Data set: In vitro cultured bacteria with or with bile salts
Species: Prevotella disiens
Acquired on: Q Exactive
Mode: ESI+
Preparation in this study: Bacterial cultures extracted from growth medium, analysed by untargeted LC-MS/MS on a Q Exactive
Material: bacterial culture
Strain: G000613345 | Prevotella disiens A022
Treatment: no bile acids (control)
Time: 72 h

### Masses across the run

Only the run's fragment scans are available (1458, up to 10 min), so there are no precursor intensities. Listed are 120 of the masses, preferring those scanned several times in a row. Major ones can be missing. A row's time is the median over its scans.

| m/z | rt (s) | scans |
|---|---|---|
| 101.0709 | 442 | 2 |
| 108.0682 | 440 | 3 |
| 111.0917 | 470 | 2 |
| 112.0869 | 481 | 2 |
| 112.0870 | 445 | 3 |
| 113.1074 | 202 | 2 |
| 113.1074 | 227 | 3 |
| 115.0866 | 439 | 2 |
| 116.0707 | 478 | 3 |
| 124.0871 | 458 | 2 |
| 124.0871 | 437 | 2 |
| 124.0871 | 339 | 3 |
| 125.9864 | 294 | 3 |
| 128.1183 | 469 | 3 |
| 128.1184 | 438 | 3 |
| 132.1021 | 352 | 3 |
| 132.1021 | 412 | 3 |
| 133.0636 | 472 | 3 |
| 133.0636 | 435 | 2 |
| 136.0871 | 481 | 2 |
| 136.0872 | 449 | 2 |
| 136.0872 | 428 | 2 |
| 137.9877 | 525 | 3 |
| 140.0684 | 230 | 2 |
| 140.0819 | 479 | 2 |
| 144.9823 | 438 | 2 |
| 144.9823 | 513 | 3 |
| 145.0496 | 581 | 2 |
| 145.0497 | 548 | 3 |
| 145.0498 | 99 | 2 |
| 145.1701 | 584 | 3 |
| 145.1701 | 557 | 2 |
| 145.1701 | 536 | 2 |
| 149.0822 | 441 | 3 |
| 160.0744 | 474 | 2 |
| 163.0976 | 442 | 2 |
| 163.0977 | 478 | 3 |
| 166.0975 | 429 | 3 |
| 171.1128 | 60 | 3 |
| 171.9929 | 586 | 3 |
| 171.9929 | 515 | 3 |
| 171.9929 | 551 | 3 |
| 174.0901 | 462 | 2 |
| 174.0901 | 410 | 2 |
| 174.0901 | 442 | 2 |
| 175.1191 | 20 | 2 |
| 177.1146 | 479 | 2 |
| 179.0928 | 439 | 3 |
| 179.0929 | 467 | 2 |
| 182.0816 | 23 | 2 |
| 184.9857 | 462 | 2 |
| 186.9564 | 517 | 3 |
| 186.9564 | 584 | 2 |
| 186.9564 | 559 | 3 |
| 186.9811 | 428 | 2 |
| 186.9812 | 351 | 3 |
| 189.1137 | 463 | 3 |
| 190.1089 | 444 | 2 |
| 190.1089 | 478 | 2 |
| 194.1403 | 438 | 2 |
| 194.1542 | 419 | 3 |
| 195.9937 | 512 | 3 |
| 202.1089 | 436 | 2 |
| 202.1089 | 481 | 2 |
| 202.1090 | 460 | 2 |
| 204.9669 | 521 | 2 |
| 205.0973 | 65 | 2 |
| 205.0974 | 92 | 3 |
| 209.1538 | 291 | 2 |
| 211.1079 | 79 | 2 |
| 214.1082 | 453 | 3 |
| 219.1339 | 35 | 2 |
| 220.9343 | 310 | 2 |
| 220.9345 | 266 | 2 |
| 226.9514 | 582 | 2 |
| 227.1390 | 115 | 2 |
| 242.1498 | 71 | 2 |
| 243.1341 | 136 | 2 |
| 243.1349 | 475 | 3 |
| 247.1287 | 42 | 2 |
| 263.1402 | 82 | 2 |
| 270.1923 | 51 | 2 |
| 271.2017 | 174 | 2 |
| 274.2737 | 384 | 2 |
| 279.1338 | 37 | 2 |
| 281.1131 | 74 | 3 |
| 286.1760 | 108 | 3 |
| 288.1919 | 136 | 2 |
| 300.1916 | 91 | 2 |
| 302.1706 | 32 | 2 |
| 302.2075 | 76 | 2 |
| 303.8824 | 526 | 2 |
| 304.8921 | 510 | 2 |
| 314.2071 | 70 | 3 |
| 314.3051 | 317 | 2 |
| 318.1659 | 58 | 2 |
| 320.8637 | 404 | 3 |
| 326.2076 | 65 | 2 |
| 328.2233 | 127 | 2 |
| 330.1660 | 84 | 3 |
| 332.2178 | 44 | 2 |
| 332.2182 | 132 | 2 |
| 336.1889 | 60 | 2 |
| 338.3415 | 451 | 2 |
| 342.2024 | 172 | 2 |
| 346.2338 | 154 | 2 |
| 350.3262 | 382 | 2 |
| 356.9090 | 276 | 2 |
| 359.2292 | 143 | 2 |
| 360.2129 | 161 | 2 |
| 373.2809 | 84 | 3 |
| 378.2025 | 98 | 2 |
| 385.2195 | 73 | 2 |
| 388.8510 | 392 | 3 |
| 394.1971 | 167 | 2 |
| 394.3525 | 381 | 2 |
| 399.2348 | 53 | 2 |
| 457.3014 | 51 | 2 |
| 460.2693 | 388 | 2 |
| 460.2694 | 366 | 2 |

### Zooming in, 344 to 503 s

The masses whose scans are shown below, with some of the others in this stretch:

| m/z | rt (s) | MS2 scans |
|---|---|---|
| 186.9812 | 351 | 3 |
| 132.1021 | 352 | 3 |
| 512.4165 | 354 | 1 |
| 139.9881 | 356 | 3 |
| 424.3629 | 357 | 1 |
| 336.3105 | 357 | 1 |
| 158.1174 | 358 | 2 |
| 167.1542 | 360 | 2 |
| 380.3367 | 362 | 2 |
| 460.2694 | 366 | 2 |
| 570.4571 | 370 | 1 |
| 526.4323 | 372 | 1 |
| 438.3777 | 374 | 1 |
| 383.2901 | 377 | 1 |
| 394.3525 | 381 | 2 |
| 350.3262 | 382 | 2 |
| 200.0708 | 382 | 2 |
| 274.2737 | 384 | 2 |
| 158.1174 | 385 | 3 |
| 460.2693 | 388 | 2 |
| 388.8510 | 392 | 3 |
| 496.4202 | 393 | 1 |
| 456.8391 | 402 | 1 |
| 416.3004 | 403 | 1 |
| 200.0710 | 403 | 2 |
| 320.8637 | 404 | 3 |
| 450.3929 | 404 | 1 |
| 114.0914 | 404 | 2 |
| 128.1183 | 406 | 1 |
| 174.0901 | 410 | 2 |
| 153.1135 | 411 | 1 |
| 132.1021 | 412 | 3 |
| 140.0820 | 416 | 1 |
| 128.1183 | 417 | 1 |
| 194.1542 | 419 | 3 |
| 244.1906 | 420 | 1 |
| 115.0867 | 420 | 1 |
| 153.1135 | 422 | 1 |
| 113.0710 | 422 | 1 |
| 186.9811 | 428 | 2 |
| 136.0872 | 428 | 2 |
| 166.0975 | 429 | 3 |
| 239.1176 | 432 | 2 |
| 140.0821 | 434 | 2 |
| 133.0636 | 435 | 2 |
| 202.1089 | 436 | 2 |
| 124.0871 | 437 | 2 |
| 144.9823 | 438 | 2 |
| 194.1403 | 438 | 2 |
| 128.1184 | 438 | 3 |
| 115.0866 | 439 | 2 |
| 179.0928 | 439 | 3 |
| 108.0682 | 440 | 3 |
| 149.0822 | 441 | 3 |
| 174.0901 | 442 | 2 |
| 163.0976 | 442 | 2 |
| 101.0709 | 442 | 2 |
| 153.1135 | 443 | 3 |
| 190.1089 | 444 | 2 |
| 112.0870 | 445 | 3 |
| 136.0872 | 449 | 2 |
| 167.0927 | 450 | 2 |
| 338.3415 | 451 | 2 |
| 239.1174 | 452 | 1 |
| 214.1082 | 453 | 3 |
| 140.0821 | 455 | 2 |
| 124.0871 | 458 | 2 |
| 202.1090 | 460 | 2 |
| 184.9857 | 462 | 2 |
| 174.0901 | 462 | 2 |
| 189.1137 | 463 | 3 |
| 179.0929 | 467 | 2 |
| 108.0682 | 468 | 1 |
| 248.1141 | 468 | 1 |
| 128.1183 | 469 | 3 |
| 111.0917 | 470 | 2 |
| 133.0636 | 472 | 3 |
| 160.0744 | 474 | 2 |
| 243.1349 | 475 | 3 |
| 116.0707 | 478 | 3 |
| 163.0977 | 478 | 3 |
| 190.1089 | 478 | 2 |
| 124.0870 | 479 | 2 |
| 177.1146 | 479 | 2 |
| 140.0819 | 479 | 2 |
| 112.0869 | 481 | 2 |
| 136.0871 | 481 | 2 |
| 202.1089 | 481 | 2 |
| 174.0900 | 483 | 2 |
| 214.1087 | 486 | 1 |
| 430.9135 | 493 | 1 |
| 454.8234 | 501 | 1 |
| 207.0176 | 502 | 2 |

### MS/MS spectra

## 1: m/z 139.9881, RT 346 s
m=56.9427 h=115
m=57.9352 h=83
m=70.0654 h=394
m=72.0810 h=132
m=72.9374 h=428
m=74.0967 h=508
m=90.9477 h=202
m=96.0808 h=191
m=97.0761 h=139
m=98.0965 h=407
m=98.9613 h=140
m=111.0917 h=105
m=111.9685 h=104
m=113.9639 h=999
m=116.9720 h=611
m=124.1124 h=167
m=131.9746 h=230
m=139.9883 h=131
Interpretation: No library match. No formula scored well.

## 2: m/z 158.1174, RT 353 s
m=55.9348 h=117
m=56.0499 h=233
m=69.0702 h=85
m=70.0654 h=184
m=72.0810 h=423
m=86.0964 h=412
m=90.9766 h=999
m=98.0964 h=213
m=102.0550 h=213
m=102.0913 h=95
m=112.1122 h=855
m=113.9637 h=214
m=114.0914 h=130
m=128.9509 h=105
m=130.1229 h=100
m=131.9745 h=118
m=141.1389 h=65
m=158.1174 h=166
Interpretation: Ion C8H16NO2+, likely [M+H]+ of C8H15NO2; structure open. Likely class: Carboxylic acids and derivatives.
Ranked candidates for C8H15NO2 [M+H]+:
2-(ethenylamino)-4-methylpentanoic acid, C=CNC(CC(C)C)C(=O)O (11%)
2-methyl-4-(2-methylpropyl)-1,3-oxazolidin-5-one, CC(C)CC1NC(C)OC1=O (11%)
not listed (78%)

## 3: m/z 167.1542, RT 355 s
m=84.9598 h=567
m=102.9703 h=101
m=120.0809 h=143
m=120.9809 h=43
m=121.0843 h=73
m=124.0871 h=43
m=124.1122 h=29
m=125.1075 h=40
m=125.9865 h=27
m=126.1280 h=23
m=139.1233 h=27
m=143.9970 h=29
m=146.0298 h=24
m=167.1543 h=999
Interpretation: Best ion formula, uncertain: C10H19N2+. This spectrum alone may not be enough to confirm it.

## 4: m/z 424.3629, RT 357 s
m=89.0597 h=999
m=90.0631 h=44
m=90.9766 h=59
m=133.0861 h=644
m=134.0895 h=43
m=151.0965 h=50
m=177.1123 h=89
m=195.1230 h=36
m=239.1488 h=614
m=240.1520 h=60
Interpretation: Assigned product ions: 239.1488 C10H23O6+, 151.0965 C6H15O4+. Likely Laureth-5, CCCCCCCCCCCCOCCOCCOCCOCCOCCO or a close isomer (C22H46O6, [M+NH4]+). Likely class: Organooxygen compounds.
Ranked candidates for C22H46O6 [M+NH4]+:
Laureth-5, CCCCCCCCCCCCOCCOCCOCCOCCOCCO (49%)
CCCCCCCCCCC(C)OCCOCCOCCOCCOCCO (17%)
CCCCCCCCCC(CC)OCCOCCOCCOCCOCCO (9%)
CCCCCCCC(CCCC)OCCOCCOCCOCCOCCO (4%)
not listed (21%)

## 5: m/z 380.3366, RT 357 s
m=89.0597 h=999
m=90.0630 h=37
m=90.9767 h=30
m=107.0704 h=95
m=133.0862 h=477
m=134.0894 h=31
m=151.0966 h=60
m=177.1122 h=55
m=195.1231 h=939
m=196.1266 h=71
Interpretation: Fragment formulas: 195.1231 C8H19O5+, 107.0704 C4H11O3+. [M+NH4]+ of C20H42O5; a weak lead is 3,6,9,12-Tetraoxatetracosan-1-ol, CCCCCCCCCCCCOCCOCCOCCOCCO or something close to it. Likely class: Organooxygen compounds.

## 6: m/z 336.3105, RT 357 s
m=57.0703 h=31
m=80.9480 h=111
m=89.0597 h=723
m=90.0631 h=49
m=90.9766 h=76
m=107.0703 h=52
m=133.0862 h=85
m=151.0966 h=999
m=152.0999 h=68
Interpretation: Likely Triethylene Glycol Monododecyl Ether, CCCCCCCCCCCCOCCOCCOCCO or a close isomer (C18H38O4, [M+NH4]+). Likely class: Organooxygen compounds.

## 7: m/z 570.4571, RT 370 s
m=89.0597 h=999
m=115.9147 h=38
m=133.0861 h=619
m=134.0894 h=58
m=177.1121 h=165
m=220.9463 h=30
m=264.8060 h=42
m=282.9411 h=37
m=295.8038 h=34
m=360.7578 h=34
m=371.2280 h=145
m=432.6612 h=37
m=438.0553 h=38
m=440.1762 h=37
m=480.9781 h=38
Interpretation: Ion C29H64NO9+, likely [M+NH4]+ of C29H60O9; structure open. Likely class: Organooxygen compounds.
Ranked candidates for C29H60O9 [M+NH4]+:
CCCCCCCCCCCC(C)OCCOCCOCCOCCOCCOCCOCCOCCO (26%)
CCCCCCCCCCCCCOCCOCCOCCOCCOCCOCCOCCOCCO (14%)
CCCCCCCCCCC(CC)OCCOCCOCCOCCOCCOCCOCCOCCO (in silico) (4%)
CCCCCCC(CCCCCC)OCCOCCOCCOCCOCCOCCOCCOCCO (in silico) (3%)
not listed (53%)

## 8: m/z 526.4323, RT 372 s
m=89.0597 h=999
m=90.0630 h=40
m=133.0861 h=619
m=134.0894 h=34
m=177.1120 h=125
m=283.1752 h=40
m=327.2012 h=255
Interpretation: Ion C27H60NO8+, likely [M+NH4]+ of C27H56O8; structure open. Likely class: Organooxygen compounds.
Ranked candidates for C27H56O8 [M+NH4]+:
CCCCCCCCCCCCCOCCOCCOCCOCCOCCOCCOCCO (19%)
CCCCCCCCCCCC(C)OCCOCCOCCOCCOCCOCCOCCO (in silico) (10%)
not listed (71%)

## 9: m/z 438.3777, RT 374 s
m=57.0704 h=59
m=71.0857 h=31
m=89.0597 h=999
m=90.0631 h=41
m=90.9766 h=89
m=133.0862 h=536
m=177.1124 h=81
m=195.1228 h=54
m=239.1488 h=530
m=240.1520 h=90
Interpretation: Ion C23H52NO6+, likely [M+NH4]+ of C23H48O6; structure open.
Ranked candidates for C23H48O6 [M+NH4]+:
2-[2-[2-[2-(2-tridecoxyethoxy)ethoxy]ethoxy]ethoxy]ethanol, CCCCCCCCCCCCCOCCOCCOCCOCCOCCO (13%)
CCCCCCCCCCCC(C)OCCOCCOCCOCCOCCO (in silico) (8%)
CCCCCCCC(CCCCC)OCCOCCOCCOCCOCCO (3%)
not listed (76%)

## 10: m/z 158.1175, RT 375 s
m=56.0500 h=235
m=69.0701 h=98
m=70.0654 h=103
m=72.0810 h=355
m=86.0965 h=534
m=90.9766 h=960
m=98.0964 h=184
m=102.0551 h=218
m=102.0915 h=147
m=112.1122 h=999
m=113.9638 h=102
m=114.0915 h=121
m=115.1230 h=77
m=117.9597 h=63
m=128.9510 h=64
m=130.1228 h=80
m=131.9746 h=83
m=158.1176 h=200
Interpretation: Ion C8H16NO2+, likely [M+H]+ of C8H15NO2; structure open.
Ranked candidates for C8H15NO2 [M+H]+:
2-(ethenylamino)-4-methylpentanoic acid, C=CNC(CC(C)C)C(=O)O (11%)
2-methyl-4-(2-methylpropyl)-1,3-oxazolidin-5-one, CC(C)CC1NC(C)OC1=O (11%)
not listed (78%)

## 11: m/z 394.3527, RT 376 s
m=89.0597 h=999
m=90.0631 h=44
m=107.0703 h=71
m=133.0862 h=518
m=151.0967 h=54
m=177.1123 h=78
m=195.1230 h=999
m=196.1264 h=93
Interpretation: Ion C21H48NO5+, likely [M+NH4]+ of C21H44O5; structure open. Likely class: Organooxygen compounds.
Ranked candidates for C21H44O5 [M+NH4]+:
2-[2-[2-(2-tridecoxyethoxy)ethoxy]ethoxy]ethanol, CCCCCCCCCCCCCOCCOCCOCCOCCO (13%)
2-[2-[2-(2-tridecan-7-yloxyethoxy)ethoxy]ethoxy]ethanol, CCCCCCC(CCCCCC)OCCOCCOCCOCCO (6%)
CCCCCCCCCCCC(C)OCCOCCOCCOCCO (in silico) (4%)
not listed (77%)

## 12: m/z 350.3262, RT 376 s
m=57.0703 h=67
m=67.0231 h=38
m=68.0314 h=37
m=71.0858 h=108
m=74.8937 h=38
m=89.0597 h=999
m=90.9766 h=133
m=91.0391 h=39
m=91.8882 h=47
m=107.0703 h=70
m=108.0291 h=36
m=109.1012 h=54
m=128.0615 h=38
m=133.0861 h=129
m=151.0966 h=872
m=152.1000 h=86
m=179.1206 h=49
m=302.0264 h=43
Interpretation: Fragments: 151.0966 C6H15O4+, 109.1012 C8H13+, 107.0703 C4H11O3+, 71.0858 C5H11+, 57.0703 C4H9+. Ion C19H44NO4+, likely [M+NH4]+ of C19H40O4; structure open. Likely class: Organooxygen compounds.
Ranked candidates for C19H40O4 [M+NH4]+:
2-[2-(2-tridecoxyethoxy)ethoxy]ethanol, CCCCCCCCCCCCCOCCOCCOCCO (50%)
2-[2-(2-tridecan-2-yloxyethoxy)ethoxy]ethanol, CCCCCCCCCCCC(C)OCCOCCOCCO (9%)
not listed (41%)

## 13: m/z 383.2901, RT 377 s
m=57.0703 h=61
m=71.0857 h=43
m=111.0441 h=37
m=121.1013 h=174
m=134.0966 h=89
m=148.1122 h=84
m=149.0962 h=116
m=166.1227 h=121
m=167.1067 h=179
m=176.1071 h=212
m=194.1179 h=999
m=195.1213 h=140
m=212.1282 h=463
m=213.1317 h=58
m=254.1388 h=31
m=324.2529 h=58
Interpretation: Ion C21H39N2O4+, likely [M+NH4]+ of C21H35NO4; structure open.

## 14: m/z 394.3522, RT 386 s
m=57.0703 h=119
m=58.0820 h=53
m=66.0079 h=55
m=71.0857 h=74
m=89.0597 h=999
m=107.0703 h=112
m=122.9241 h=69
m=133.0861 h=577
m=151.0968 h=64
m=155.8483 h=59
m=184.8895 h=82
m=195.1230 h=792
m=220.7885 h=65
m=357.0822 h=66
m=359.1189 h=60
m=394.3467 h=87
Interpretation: Fragment formulas: 195.1230 C8H19O5+, 107.0703 C4H11O3+, 71.0857 C5H11+, 57.0703 C4H9+. Ion C21H48NO5+, likely [M+NH4]+ of C21H44O5; structure open.

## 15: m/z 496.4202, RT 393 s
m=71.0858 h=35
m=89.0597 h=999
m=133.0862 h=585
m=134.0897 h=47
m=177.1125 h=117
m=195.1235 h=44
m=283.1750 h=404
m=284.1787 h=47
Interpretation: Fragments: 283.1750 C12H27O7+, 195.1235 C8H19O5+. Ion C26H58NO7+, likely [M+NH4]+ of C26H54O7; structure open.

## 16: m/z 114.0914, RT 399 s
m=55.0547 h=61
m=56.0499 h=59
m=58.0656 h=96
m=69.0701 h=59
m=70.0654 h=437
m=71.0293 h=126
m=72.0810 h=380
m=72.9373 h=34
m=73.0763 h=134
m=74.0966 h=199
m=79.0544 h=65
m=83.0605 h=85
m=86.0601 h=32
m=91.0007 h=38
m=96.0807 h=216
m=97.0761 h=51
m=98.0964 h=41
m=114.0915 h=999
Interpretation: Composition C6H12NO+; not identified further.

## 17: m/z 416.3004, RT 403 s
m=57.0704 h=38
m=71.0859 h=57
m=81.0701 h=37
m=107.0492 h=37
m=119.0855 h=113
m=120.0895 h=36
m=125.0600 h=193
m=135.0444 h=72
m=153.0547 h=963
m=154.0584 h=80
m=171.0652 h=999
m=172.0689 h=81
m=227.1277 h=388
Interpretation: Composition C22H42NO6+; not identified further. Likely class: Carboxylic acids and derivatives.

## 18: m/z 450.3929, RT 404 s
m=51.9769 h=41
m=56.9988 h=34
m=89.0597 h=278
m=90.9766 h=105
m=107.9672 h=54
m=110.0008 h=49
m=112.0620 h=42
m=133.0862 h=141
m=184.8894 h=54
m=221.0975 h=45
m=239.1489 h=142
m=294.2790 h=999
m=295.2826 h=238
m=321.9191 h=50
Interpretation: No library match. No formula scored well. Fragments with one fitting formula: 133.0862 C6H13O3+, 89.0597 C4H9O2+. Possible markers: 89.0597 (polyethylene glycol unit).

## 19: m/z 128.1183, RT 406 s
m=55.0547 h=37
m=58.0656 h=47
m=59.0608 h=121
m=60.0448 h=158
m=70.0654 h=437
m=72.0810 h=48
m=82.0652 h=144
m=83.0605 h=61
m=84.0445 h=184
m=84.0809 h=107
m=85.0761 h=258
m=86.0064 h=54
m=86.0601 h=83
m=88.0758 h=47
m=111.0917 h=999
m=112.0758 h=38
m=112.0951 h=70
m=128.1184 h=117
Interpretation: Assigned ions: 111.0917 C6H11N2+, 85.0761 C4H9N2+, 82.0652 C5H8N+, 70.0654 C4H8N+. Ion C6H14N3+, likely [M+H]+ of C6H13N3; structure open.

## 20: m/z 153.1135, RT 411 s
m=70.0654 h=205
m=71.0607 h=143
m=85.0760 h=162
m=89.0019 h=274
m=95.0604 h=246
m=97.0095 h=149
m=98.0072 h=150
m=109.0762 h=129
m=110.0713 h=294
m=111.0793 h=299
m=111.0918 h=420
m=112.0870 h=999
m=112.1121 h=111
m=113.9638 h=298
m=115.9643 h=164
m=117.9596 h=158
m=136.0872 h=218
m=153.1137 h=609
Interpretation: Composition C7H13N4+; not identified further.

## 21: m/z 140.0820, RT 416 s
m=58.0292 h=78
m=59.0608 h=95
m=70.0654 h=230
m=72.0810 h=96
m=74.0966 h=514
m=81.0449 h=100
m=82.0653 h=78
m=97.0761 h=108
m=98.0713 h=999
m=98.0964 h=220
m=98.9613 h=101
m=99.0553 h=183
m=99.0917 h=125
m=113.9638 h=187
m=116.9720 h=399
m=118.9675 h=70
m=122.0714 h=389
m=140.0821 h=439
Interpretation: Ion C6H10N3O+, likely [M+H]+ of C6H9N3O; structure open.

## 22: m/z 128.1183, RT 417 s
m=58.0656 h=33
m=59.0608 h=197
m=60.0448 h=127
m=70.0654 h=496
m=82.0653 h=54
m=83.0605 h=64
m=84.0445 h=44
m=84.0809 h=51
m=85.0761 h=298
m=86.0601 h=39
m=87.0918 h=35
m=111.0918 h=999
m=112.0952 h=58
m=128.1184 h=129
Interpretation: Fragment formulas: 111.0918 C6H11N2+, 85.0761 C4H9N2+, 70.0654 C4H8N+, 59.0608 C2H7N2+. Composition C6H14N3+; not identified further.
Ranked candidates for C6H13N3 [M+H]+:
2-(2-methyl-4,5-dihydroimidazol-1-yl)ethanamine, CC1=NCCN1CCN (10%)
not listed (90%)

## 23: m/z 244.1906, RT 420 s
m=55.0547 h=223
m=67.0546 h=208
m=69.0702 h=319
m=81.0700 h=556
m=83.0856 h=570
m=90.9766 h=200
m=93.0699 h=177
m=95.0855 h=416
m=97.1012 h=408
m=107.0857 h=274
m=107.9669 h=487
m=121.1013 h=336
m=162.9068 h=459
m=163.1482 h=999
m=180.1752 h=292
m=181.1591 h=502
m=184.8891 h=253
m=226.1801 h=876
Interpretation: Ion C13H26NO3+, likely [M+H]+ of C13H25NO3; structure open.
Ranked candidates for C13H25NO3 [M+H]+:
13-amino-13-oxotridecanoic acid, NC(=O)CCCCCCCCCCCC(=O)O (in silico) (13%)
not listed (87%)

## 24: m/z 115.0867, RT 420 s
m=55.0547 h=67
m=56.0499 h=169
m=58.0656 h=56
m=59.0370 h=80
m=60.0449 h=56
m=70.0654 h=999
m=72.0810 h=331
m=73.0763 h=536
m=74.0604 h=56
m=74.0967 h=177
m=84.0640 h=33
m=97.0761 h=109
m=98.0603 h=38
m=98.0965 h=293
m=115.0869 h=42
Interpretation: Assigned ions: 97.0761 C5H9N2+, 73.0763 C3H9N2+, 72.0810 C4H10N+, 70.0654 C4H8N+, 56.0499 C3H6N+, 55.0547 C4H7+. Ion C5H11N2O+, likely [M+H]+ of C5H10N2O; structure open.
Ranked candidates for C5H10N2O [M+H]+:
N'-prop-1-en-2-ylacetohydrazide, C=C(C)NNC(C)=O (8%)
N'-[(E)-prop-1-enyl]acetohydrazide, CC=CNNC(C)=O (6%)
not listed (86%)

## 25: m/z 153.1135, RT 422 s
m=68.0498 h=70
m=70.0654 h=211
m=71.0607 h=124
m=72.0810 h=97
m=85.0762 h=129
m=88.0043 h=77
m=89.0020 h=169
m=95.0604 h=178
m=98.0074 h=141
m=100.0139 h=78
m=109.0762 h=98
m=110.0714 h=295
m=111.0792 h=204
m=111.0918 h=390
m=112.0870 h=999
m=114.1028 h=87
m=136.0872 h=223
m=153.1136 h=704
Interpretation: Composition C7H13N4+; not identified further.

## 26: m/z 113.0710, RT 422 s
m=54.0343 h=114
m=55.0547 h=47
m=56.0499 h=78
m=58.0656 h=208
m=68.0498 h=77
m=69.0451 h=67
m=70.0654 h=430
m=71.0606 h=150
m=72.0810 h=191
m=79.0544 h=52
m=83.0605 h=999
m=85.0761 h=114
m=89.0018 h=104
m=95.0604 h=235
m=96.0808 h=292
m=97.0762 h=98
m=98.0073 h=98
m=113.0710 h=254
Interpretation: Ion C5H9N2O+, likely [M+H]+ of C5H8N2O; structure open.

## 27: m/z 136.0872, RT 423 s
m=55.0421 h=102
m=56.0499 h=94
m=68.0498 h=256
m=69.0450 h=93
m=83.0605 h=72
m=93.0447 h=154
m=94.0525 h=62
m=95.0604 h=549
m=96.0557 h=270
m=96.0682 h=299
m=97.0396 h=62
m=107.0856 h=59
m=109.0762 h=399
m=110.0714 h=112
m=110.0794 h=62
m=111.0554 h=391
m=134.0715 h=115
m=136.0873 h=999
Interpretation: Composition C7H10N3+; not identified further.

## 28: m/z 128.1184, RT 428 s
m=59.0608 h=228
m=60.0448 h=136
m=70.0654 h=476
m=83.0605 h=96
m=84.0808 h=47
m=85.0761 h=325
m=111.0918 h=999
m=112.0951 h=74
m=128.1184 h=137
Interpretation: Assigned product ions: 111.0918 C6H11N2+, 85.0761 C4H9N2+, 84.0808 C5H10N+, 83.0605 C4H7N2+, 70.0654 C4H8N+, 59.0608 C2H7N2+. Composition C6H14N3+; not identified further.
Ranked candidates for C6H13N3 [M+H]+:
2-(2-methyl-4,5-dihydroimidazol-1-yl)ethanamine, CC1=NCCN1CCN (10%)
not listed (90%)

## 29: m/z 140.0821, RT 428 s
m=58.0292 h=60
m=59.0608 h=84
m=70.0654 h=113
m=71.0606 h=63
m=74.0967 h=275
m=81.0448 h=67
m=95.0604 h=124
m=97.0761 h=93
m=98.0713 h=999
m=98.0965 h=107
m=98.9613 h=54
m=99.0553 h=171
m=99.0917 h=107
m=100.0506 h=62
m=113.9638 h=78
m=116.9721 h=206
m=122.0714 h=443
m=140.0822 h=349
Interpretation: Ion C6H10N3O+, likely [M+H]+ of C6H9N3O; structure open.

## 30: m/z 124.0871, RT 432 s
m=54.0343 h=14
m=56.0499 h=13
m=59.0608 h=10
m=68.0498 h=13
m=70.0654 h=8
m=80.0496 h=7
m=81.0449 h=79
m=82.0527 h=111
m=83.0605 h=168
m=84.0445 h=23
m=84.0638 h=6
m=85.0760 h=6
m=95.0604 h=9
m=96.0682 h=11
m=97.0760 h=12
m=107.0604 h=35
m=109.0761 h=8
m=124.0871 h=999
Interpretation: Fragments: 107.0604 C6H7N2+, 83.0605 C4H7N2+, 81.0449 C4H5N2+, 54.0343 C3H4N+. Composition C6H10N3+; not identified further.

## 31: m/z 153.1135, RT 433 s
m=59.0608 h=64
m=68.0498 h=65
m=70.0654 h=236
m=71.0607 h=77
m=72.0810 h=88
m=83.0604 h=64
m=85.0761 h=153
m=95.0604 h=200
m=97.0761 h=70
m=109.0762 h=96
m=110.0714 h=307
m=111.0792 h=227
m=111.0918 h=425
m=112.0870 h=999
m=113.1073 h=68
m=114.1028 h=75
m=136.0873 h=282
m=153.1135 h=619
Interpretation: Composition C7H13N4+; not identified further.

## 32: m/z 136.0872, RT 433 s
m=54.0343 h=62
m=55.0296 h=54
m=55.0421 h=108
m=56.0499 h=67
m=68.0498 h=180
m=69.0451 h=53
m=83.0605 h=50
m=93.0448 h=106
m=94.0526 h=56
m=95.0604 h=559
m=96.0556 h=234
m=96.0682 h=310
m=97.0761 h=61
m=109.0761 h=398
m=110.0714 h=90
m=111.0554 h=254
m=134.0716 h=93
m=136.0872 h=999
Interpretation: Peaks explained: 110.0714 C5H8N3+, 109.0761 C6H9N2+, 96.0556 C4H6N3+, 95.0604 C5H7N2+, 93.0448 C5H5N2+, 68.0498 C4H6N+. Composition C7H10N3+; not identified further.

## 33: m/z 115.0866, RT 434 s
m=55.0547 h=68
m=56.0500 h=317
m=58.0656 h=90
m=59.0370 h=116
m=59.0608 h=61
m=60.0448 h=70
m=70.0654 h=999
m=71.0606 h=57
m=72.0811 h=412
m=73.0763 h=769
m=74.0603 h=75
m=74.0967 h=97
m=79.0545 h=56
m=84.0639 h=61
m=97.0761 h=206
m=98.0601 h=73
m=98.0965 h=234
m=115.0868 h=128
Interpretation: Ion C5H11N2O+, likely [M+H]+ of C5H10N2O; structure open.

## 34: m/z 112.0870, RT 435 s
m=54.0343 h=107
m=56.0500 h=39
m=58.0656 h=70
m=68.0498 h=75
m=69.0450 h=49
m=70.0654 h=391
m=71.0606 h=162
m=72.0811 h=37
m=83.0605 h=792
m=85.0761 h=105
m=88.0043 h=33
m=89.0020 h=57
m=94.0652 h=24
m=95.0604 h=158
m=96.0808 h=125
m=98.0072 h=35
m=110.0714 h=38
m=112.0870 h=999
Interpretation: Composition C5H10N3+; not identified further.

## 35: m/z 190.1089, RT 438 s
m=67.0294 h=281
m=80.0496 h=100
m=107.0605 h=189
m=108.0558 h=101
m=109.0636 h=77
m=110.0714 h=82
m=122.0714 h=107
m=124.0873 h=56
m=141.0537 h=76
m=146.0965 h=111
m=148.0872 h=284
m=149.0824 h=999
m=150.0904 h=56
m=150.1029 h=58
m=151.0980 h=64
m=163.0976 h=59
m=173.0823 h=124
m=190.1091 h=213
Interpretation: Peaks explained: 149.0824 C7H9N4+, 148.0872 C8H10N3+, 67.0294 C3H3N2+. Composition C9H12N5+; not identified further.

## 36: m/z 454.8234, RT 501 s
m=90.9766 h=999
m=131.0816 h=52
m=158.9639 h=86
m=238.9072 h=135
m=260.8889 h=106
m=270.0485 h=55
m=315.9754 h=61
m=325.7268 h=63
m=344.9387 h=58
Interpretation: Likely inorganic or metal-containing ion.

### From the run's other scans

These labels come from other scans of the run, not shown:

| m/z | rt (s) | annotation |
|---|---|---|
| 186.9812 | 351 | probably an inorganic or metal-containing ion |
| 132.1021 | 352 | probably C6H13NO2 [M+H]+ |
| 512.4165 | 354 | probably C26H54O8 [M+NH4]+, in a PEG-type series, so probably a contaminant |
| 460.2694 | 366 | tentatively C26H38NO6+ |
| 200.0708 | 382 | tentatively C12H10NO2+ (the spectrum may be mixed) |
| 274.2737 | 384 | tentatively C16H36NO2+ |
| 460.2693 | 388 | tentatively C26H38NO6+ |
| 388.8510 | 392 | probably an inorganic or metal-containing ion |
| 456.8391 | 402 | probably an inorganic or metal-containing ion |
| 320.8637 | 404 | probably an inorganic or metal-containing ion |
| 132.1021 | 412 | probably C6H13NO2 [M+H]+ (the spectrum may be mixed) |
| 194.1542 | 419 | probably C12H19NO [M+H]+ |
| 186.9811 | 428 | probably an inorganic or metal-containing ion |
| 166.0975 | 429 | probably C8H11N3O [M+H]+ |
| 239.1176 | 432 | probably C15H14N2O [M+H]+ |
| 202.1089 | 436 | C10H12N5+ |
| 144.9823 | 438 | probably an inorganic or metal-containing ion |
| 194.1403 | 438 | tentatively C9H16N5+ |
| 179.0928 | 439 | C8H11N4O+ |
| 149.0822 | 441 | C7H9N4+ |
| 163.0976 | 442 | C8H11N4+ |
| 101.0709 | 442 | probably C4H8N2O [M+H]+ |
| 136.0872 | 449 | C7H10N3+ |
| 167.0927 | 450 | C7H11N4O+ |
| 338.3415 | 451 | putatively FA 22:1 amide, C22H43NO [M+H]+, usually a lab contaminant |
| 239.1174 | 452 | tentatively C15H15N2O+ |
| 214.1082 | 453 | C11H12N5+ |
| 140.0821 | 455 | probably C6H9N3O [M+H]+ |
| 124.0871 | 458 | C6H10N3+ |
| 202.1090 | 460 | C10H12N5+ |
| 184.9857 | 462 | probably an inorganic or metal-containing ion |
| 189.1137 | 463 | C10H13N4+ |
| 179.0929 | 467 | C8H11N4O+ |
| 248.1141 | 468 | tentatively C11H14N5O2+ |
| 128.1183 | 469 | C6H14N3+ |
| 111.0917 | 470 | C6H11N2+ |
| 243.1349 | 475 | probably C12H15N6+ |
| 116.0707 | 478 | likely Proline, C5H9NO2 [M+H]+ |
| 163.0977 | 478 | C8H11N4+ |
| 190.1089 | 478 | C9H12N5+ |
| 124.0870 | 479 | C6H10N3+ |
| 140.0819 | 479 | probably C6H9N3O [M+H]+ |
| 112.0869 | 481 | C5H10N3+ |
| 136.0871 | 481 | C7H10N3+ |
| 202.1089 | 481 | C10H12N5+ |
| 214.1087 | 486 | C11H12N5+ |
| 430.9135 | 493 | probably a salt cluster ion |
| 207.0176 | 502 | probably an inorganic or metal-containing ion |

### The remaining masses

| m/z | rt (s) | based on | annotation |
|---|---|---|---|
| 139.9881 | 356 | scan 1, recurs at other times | no label (perhaps background, or a peak's tail) |
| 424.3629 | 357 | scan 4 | likely Laureth-5 or an isomer, C22H46O6 [M+NH4]+, usually a lab contaminant |
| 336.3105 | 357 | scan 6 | likely Triethylene Glycol Monododecyl Ether or an isomer, C18H38O4 [M+NH4]+, usually a lab contaminant |
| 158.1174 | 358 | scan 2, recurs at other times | probably C8H15NO2 [M+H]+ (perhaps background, or a peak's tail) |
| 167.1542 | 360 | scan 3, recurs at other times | tentatively C10H19N2+ (perhaps background, or a peak's tail) |
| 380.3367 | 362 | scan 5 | tentatively 3,6,9,12-Tetraoxatetracosan-1-ol or an isomer, C20H42O5 [M+NH4]+, usually a lab contaminant |
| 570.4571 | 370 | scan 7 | probably C29H60O9 [M+NH4]+, in a PEG-type series, so probably a contaminant |
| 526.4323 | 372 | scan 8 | probably C27H56O8 [M+NH4]+, in a PEG-type series, so probably a contaminant |
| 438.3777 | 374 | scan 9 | probably C23H48O6 [M+NH4]+, in a PEG-type series, so probably a contaminant |
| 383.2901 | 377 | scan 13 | probably C21H35NO4 [M+NH4]+ |
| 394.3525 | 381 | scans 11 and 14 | probably C21H44O5 [M+NH4]+, in a PEG-type series, so probably a contaminant |
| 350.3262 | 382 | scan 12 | probably C19H40O4 [M+NH4]+, in a PEG-type series, so probably a contaminant |
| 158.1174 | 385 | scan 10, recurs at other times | probably C8H15NO2 [M+H]+ (perhaps background, or a peak's tail) |
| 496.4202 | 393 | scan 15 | probably C26H54O7 [M+NH4]+, in a PEG-type series, so probably a contaminant |
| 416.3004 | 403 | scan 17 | C22H42NO6+ |
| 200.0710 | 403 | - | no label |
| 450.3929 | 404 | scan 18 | no label |
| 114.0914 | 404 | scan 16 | C6H12NO+ |
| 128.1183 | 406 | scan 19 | probably C6H13N3 [M+H]+ |
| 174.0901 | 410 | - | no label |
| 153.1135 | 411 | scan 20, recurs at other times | C7H13N4+ (perhaps background, or a peak's tail) |
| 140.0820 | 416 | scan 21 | probably C6H9N3O [M+H]+ |
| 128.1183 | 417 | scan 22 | C6H14N3+ |
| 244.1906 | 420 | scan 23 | probably C13H25NO3 [M+H]+ |
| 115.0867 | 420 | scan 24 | probably C5H10N2O [M+H]+ |
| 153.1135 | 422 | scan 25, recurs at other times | C7H13N4+ (perhaps background, or a peak's tail) |
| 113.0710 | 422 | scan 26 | probably C5H8N2O [M+H]+ |
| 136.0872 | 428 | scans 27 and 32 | C7H10N3+ |
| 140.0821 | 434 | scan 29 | probably C6H9N3O [M+H]+ |
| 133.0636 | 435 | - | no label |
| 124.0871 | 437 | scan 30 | C6H10N3+ |
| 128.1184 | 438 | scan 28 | C6H14N3+ |
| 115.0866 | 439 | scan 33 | probably C5H10N2O [M+H]+ |
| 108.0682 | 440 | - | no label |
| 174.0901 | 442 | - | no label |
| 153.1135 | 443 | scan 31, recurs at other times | C7H13N4+ (perhaps background, or a peak's tail) |
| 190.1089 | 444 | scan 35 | C9H12N5+ |
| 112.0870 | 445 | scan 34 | C5H10N3+ |
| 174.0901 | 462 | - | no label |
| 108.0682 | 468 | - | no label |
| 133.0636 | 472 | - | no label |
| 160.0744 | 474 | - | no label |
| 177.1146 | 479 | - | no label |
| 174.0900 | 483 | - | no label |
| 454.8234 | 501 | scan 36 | probably an inorganic or metal-containing ion |